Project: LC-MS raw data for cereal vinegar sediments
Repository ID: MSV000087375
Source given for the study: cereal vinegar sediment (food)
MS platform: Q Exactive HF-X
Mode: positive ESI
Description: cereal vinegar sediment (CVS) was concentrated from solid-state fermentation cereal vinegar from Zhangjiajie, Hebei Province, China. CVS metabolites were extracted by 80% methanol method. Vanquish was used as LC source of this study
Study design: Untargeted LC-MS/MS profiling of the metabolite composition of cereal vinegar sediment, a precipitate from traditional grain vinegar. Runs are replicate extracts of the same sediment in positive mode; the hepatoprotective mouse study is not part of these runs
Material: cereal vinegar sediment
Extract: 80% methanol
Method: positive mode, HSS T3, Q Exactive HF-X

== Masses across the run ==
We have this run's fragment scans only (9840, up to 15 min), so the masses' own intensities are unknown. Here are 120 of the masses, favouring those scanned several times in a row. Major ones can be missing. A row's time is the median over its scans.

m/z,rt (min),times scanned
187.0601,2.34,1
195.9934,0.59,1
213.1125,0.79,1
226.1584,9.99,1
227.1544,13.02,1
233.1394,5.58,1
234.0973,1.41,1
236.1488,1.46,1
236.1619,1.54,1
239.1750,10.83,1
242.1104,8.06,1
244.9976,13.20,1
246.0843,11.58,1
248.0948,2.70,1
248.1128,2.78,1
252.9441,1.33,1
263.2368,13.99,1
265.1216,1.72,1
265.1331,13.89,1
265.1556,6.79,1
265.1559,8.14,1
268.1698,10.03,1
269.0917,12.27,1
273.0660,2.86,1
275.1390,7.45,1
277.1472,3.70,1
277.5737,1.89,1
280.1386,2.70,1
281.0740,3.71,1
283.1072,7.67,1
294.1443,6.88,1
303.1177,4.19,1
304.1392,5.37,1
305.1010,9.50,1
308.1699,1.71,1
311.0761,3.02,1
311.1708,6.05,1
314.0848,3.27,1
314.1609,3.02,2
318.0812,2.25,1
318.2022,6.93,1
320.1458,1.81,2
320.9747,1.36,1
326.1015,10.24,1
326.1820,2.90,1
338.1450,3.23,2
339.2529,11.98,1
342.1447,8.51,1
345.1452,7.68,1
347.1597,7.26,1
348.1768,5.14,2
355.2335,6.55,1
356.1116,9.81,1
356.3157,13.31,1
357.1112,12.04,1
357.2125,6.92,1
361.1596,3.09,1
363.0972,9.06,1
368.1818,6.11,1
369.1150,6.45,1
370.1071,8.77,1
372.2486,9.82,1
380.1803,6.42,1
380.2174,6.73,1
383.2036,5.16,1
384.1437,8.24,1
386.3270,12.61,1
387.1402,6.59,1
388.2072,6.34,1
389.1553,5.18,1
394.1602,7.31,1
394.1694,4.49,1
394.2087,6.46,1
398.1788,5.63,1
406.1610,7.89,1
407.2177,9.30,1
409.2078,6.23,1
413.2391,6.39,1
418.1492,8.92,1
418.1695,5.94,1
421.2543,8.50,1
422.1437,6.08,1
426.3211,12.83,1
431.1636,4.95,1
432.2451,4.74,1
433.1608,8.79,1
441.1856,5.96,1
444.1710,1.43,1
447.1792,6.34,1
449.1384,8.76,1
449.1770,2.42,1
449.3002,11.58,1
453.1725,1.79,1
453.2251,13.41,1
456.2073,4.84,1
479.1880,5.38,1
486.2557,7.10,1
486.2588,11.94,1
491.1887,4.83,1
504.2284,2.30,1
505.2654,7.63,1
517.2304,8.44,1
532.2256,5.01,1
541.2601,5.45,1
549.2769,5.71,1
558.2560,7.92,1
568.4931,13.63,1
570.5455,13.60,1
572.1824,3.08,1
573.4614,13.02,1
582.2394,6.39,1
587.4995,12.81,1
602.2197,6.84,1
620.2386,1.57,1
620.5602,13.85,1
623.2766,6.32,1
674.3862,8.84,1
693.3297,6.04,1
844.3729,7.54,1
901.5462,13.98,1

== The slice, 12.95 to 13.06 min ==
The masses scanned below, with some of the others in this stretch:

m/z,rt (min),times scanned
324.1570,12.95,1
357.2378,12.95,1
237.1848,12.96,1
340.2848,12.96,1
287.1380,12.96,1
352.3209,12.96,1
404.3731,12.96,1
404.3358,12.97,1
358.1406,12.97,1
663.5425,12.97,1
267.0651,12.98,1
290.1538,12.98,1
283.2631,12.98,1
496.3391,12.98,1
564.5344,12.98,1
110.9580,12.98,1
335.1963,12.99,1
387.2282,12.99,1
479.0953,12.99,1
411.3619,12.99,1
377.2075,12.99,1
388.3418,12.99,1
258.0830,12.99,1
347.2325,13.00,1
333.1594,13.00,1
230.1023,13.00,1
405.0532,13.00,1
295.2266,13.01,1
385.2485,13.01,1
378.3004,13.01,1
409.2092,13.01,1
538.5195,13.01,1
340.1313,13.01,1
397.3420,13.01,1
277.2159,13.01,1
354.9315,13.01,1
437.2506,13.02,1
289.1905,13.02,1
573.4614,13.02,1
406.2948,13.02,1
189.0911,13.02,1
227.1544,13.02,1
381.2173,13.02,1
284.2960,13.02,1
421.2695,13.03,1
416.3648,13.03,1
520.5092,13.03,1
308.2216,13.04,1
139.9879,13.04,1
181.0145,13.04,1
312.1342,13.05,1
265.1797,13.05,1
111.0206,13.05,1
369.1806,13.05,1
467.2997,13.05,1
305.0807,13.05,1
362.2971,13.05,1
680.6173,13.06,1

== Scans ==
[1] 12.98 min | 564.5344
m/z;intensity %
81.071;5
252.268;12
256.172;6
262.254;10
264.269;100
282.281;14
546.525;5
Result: Lipid: Cer 18:1;O2/18:1 (C36H69NO3, [M+H]+).
Peaks: 81.071: C6H9+; 262.254: C18H32N+; 264.269: C18H34N+; 282.281: C18H36NO+

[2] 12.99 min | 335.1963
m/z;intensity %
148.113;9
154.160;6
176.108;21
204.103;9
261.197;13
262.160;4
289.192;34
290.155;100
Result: Tentative composition C18H27N2O4+.

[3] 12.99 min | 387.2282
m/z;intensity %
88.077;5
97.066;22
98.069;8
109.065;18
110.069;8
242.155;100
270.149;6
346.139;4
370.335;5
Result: By mass alone: 109.065 C7H9O+, 97.066 C6H9O+. Ranked ion formulas (unconfirmed): C22H31N2O4+ 0.23. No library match.

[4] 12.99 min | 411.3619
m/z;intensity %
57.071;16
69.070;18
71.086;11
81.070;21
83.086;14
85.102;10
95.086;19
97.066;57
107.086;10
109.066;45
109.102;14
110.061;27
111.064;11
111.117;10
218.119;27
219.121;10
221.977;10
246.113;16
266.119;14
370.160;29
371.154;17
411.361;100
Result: By mass alone: 111.117 C8H15+, 110.061 C6H8NO+, 109.102 C8H13+, 109.066 C7H9O+, 107.086 C8H11+, 97.066 C6H9O+, 95.086 C7H11+, 85.102 C6H13+, 83.086 C6H11+, 81.070 C6H9+, 71.086 C5H11+, 69.070 C5H9+, 57.071 C4H9+. Formula: undetermined. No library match.

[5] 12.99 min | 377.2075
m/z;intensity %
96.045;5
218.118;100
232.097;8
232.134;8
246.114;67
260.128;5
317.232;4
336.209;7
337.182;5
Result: Tentative composition C20H29N2O5+.
Peaks: 96.045: C5H6NO+; 218.118: C13H16NO2+; 232.134: C14H18NO2+; 246.114: C14H16NO3+

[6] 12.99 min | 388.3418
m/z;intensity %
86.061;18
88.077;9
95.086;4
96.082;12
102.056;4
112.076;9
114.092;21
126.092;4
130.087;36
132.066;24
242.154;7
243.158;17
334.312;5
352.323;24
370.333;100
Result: Likely formula C22H45NO4 ([M+H]+, ion C22H46NO4+).
Peaks: 86.061: C4H8NO+; 88.077: C4H10NO+; 95.086: C7H11+; 96.082: C6H10N+; 102.056: C4H8NO2+; 112.076: C6H10NO+; 114.092: C6H12NO+; 126.092: C7H12NO+; 130.087: C6H12NO2+; 132.066: C5H10NO3+; 334.312: C22H40NO+ loss of 3 H2O; 352.323: C22H42NO2+ loss of 2 H2O; 370.333: C22H44NO3+ loss of H2O

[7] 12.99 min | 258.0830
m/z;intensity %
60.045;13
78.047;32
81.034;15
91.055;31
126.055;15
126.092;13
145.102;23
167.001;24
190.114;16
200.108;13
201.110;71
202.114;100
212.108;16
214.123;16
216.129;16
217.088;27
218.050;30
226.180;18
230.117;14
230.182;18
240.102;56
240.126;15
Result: Formula: undetermined. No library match.

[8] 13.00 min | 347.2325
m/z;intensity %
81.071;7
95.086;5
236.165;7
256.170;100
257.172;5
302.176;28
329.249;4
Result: Precursor loses C2H7N to 302.176, C3H9NO2 to 256.170. Ranked ion formulas (unconfirmed): C20H31N2O3+ 0.75. Top candidate: [M+H]+ of C20H30N2O3. Under C20H31N2O3+: assigned ions: 302.176 C18H24NO3+, 256.170 C17H22NO+, 236.165 C14H22NO2+, 95.086 C7H11+, 81.071 C6H9+. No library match.

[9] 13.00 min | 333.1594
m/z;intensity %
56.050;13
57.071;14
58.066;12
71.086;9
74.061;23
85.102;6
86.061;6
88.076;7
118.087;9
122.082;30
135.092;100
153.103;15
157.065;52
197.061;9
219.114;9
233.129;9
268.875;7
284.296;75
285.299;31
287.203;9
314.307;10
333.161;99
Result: By mass alone: 153.103 C8H13N2O+, 135.092 C8H11N2+, 122.082 C4H12NO3+, 118.087 C5H12NO2+, 88.076 C4H10NO+, 86.061 C4H8NO+, 85.102 C6H13+, 74.061 C3H8NO+, 71.086 C5H11+, 58.066 C3H8N+. Formula: undetermined. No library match.

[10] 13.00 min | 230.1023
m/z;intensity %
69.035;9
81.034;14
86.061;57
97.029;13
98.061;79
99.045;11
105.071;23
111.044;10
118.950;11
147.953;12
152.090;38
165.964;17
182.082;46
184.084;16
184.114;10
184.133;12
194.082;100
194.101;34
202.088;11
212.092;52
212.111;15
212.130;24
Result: Composition C10H16NO5+; not identified further.
Peaks: 69.035: C4H5O+; 81.034: C5H5O+; 86.061: C4H8NO+; 97.029: C5H5O2+; 98.061: C5H8NO+; 99.045: C5H7O2+; 105.071: C8H9+; 111.044: C6H7O2+; 182.082: C9H12NO3+ loss of CH4O2; 194.082: C10H12NO3+ loss of 2 H2O; 212.092: C10H14NO4+ loss of H2O

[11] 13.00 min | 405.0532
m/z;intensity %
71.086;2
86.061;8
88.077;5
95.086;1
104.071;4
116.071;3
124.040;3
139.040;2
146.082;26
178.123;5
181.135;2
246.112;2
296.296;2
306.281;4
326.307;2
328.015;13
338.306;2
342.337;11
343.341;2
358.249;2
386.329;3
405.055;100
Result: By mass alone: 146.082 C6H12NO3+, 139.040 C7H7O3+, 124.040 C6H6NO2+, 116.071 C5H10NO2+, 104.071 C4H10NO2+, 95.086 C7H11+, 86.061 C4H8NO+. Formula: undetermined. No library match.

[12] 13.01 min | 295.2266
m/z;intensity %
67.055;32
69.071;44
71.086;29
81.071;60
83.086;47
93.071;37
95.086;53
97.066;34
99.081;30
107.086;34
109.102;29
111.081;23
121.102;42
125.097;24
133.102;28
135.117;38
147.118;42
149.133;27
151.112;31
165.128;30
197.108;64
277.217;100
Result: Precursor loses H2O to 277.217. By mass alone: 165.128 C11H17O+, 151.112 C10H15O+, 149.133 C11H17+, 147.118 C11H15+, 135.117 C10H15+, 133.102 C10H13+, 125.097 C8H13O+, 121.102 C9H13+, 111.081 C7H11O+, 109.102 C8H13+, 107.086 C8H11+, 99.081 C6H11O+, 97.066 C6H9O+, 95.086 C7H11+, 93.071 C7H9+, 83.086 C6H11+, 81.071 C6H9+, 71.086 C5H11+, 69.071 C5H9+. Formula: undetermined. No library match.

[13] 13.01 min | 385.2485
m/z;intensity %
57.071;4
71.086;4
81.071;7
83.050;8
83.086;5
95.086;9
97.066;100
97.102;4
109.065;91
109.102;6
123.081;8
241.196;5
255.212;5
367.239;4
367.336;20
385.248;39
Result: Tentative composition C23H33N2O3+.
Peaks: 57.071: C4H9+; 71.086: C5H11+; 81.071: C6H9+; 83.050: C5H7O+; 83.086: C6H11+; 95.086: C7H11+; 97.066: C6H9O+; 97.102: C7H13+; 109.065: C7H9O+; 109.102: C8H13+; 123.081: C8H11O+; 241.196: C18H25+; 255.212: C19H27+; 367.239: C23H31N2O2+ loss of H2O; 385.248: C23H33N2O3+ precursor

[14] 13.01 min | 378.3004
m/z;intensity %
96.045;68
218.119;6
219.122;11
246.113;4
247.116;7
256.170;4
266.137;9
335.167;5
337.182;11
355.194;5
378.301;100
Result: By mass alone: 96.045 C5H6NO+. Ranked ion formulas (unconfirmed): C23H40NO3+ 0.37. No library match.

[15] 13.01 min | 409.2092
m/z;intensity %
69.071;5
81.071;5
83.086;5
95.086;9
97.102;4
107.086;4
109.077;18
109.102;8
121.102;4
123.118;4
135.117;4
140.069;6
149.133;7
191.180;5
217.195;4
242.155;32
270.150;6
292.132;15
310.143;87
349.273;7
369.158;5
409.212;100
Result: By mass alone: 149.133 C11H17+, 123.118 C9H15+, 109.102 C8H13+, 109.077 C6H9N2+, 95.086 C7H11+, 83.086 C6H11+, 81.071 C6H9+, 69.071 C5H9+. Formula: undetermined. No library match.

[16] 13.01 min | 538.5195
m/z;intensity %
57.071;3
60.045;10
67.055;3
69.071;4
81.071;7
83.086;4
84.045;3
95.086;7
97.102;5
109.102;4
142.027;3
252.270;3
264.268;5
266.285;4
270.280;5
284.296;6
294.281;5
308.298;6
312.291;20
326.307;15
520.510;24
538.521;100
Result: Composition C34H68NO3+; not identified further.
Peaks: 57.071: C4H9+; 60.045: C2H6NO+; 67.055: C5H7+; 69.071: C5H9+; 81.071: C6H9+; 83.086: C6H11+; 84.045: C4H6NO+; 95.086: C7H11+; 97.102: C7H13+; 109.102: C8H13+; 252.270: C17H34N+; 266.285: C18H36N+; 270.280: C17H36NO+; 284.296: C18H38NO+; 294.281: C19H36NO+; 312.291: C19H38NO2+; 326.307: C20H40NO2+; 520.510: C34H66NO2+ loss of H2O; 538.521: C34H68NO3+ precursor

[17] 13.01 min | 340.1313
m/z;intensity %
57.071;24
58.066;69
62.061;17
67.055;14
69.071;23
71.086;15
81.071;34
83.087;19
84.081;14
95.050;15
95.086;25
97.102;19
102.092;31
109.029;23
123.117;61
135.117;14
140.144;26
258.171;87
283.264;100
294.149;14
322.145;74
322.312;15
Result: By mass alone: 140.144 C9H18N+, 135.117 C10H15+, 123.117 C9H15+, 109.029 C6H5O2+, 102.092 C5H12NO+, 97.102 C7H13+, 95.086 C7H11+, 95.050 C6H7O+, 84.081 C5H10N+, 81.071 C6H9+, 71.086 C5H11+, 67.055 C5H7+, 62.061 C2H8NO+. Formula: undetermined. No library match.

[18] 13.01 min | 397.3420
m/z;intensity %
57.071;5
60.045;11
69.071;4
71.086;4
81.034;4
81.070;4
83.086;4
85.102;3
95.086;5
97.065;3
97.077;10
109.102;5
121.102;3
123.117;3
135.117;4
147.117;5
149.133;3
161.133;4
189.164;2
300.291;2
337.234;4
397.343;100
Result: By mass alone: 161.133 C12H17+, 149.133 C11H17+, 147.117 C11H15+, 135.117 C10H15+, 123.117 C9H15+, 121.102 C9H13+, 109.102 C8H13+, 97.077 C5H9N2+, 97.065 C6H9O+, 95.086 C7H11+, 85.102 C6H13+, 83.086 C6H11+, 81.070 C6H9+, 71.086 C5H11+. Formula: undetermined. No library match.

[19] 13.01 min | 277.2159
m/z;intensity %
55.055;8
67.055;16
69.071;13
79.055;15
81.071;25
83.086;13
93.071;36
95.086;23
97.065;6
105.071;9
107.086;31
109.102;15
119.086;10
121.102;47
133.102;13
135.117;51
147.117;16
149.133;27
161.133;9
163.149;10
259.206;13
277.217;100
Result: Composition C18H29O2+; not identified further.
Peaks: 55.055: C4H7+; 67.055: C5H7+; 69.071: C5H9+; 79.055: C6H7+; 81.071: C6H9+; 83.086: C6H11+; 93.071: C7H9+; 95.086: C7H11+; 97.065: C6H9O+; 105.071: C8H9+; 107.086: C8H11+; 109.102: C8H13+; 119.086: C9H11+; 121.102: C9H13+; 133.102: C10H13+; 135.117: C10H15+; 147.117: C11H15+; 149.133: C11H17+; 161.133: C12H17+; 163.149: C12H19+; 259.206: C18H27O+ loss of H2O; 277.217: C18H29O2+ precursor

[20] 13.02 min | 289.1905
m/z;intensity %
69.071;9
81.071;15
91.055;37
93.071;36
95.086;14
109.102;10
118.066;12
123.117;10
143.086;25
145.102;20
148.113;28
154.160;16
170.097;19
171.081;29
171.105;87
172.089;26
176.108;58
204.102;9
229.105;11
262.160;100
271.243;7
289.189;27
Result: Tentative composition C17H25N2O2+.
Peaks: 69.071: C5H9+; 81.071: C6H9+; 91.055: C7H7+; 93.071: C7H9+; 95.086: C7H11+; 109.102: C8H13+; 118.066: C8H8N+; 123.117: C9H15+; 143.086: C11H11+; 145.102: C11H13+; 148.113: C10H14N+; 154.160: C10H20N+; 170.097: C12H12N+; 171.081: C12H11O+; 171.105: C12H13N+•; 172.089: C12H12O+•; 176.108: C11H14NO+; 204.102: C12H14NO2+ loss of C5H11N; 289.189: C17H25N2O2+ precursor

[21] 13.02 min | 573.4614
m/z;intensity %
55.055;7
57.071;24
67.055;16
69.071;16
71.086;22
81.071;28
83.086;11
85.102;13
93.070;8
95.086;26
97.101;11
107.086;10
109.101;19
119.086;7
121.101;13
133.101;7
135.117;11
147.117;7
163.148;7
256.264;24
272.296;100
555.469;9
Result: By mass alone: 147.117 C11H15+, 135.117 C10H15+, 133.101 C10H13+, 121.101 C9H13+, 119.086 C9H11+, 109.101 C8H13+, 107.086 C8H11+, 97.101 C7H13+, 95.086 C7H11+, 93.070 C7H9+, 85.102 C6H13+, 83.086 C6H11+, 71.086 C5H11+, 69.071 C5H9+, 67.055 C5H7+, 55.055 C4H7+. Ranked ion formulas (unconfirmed): C35H61N2O4+ 0.33. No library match.

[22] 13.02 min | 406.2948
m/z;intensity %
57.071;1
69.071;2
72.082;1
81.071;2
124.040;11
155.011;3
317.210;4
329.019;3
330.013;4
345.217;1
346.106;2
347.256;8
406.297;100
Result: Tentative composition C24H40NO4+. Another ion of the same compound would help confirm this.

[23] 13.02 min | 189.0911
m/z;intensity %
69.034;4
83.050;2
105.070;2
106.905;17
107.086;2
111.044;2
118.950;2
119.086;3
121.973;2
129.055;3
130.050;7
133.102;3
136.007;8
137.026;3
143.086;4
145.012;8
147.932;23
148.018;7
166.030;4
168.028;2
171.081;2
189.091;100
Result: Tentative composition C12H13O2+. The call may need more than this one scan.

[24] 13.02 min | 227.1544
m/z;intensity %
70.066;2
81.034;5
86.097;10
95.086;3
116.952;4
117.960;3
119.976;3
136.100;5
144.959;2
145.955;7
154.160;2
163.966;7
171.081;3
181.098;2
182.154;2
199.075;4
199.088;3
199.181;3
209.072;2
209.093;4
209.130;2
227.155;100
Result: By mass alone: 95.086 C7H11+, 86.097 C5H12N+, 70.066 C4H8N+. Commonly read as 86.097 (leucine or isoleucine immonium), 70.066 (proline immonium), though other structures fit. Formula: undetermined. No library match.

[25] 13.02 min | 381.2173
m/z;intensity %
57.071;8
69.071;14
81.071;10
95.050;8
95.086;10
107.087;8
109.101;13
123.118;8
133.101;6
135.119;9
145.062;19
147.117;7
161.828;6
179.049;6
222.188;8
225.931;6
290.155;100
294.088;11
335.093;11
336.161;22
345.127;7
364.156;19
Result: Precursor loses C2H7N to 336.161, C3H9NO2 to 290.155. Ranked ion formulas (unconfirmed): C23H29N2O3+ 0.60. Top candidate: [M+H]+ of C23H28N2O3. Under C23H29N2O3+: peaks explained: 336.161 C21H22NO3+, 290.155 C20H20NO+, 147.117 C11H15+, 145.062 C5H9N2O3+, 133.101 C10H13+, 123.118 C9H15+, 109.101 C8H13+, 107.087 C8H11+, 95.086 C7H11+, 95.050 C6H7O+, 81.071 C6H9+, 69.071 C5H9+, 57.071 C4H9+. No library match.

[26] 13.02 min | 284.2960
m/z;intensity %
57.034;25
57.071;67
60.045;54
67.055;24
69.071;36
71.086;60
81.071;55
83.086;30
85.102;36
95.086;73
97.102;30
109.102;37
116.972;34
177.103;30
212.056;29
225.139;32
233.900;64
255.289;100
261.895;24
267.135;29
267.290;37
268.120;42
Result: By mass alone: 97.102 C7H13+, 85.102 C6H13+, 83.086 C6H11+, 81.071 C6H9+, 67.055 C5H7+, 57.034 C3H5O+. Formula: undetermined. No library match.

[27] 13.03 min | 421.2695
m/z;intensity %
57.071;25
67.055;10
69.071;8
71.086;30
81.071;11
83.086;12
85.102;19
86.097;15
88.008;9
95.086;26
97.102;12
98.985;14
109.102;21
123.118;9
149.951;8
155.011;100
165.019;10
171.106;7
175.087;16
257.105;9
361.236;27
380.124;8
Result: By mass alone: 123.118 C9H15+, 109.102 C8H13+, 97.102 C7H13+, 95.086 C7H11+, 86.097 C5H12N+, 85.102 C6H13+, 83.086 C6H11+, 81.071 C6H9+, 71.086 C5H11+, 69.071 C5H9+. Formula: undetermined. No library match.

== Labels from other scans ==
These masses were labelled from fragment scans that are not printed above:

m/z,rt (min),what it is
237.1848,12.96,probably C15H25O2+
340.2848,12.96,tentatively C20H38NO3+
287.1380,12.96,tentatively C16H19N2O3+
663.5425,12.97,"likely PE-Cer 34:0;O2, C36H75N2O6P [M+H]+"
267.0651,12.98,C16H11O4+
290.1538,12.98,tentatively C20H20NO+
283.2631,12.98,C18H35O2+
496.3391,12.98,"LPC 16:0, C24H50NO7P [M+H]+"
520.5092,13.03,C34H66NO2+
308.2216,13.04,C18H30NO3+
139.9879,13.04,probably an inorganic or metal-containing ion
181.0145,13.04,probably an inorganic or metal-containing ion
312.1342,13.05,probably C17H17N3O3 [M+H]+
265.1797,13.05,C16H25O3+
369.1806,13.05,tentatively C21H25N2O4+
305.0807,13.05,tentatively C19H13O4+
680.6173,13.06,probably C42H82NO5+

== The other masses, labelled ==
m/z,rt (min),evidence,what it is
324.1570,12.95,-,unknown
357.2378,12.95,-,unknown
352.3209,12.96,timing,probably [M+H-2H2O]+ of the molecule that gives 388.3418 (C22H45NO4)
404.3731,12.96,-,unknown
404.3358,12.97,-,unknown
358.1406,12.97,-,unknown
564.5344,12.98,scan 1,"Cer 18:1;O2/18:1, C36H69NO3 [M+H]+"
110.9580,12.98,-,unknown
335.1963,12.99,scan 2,tentatively C18H27N2O4+
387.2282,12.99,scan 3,unknown
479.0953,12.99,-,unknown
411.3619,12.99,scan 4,unknown
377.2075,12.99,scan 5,tentatively C20H29N2O5+
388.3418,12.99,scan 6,probably C22H45NO4 [M+H]+
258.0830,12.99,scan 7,unknown
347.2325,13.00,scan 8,unknown
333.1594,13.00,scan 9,unknown
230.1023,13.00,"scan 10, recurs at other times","C10H16NO5+ (perhaps background, or a peak's tail)"
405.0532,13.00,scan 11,unknown
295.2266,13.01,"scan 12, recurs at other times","unknown (perhaps background, or a peak's tail)"
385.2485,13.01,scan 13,tentatively C23H33N2O3+
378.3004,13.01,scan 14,unknown
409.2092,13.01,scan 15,unknown
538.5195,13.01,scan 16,C34H68NO3+
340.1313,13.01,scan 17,unknown
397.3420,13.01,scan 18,unknown
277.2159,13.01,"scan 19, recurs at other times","C18H29O2+ (perhaps background, or a peak's tail)"
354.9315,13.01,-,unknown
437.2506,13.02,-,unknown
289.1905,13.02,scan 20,tentatively C17H25N2O2+
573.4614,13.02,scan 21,unknown
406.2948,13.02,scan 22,tentatively C24H40NO4+
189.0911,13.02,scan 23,tentatively C12H13O2+
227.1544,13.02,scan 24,unknown
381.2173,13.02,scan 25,unknown
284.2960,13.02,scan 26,unknown
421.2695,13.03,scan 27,unknown
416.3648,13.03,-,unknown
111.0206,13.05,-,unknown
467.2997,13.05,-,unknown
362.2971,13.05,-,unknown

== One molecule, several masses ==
- At 12.99 min, 2 masses probably come from one molecule, C22H45NO4: 388.3418 [M+H]+ and 352.3209 [M+H-2H2O]+.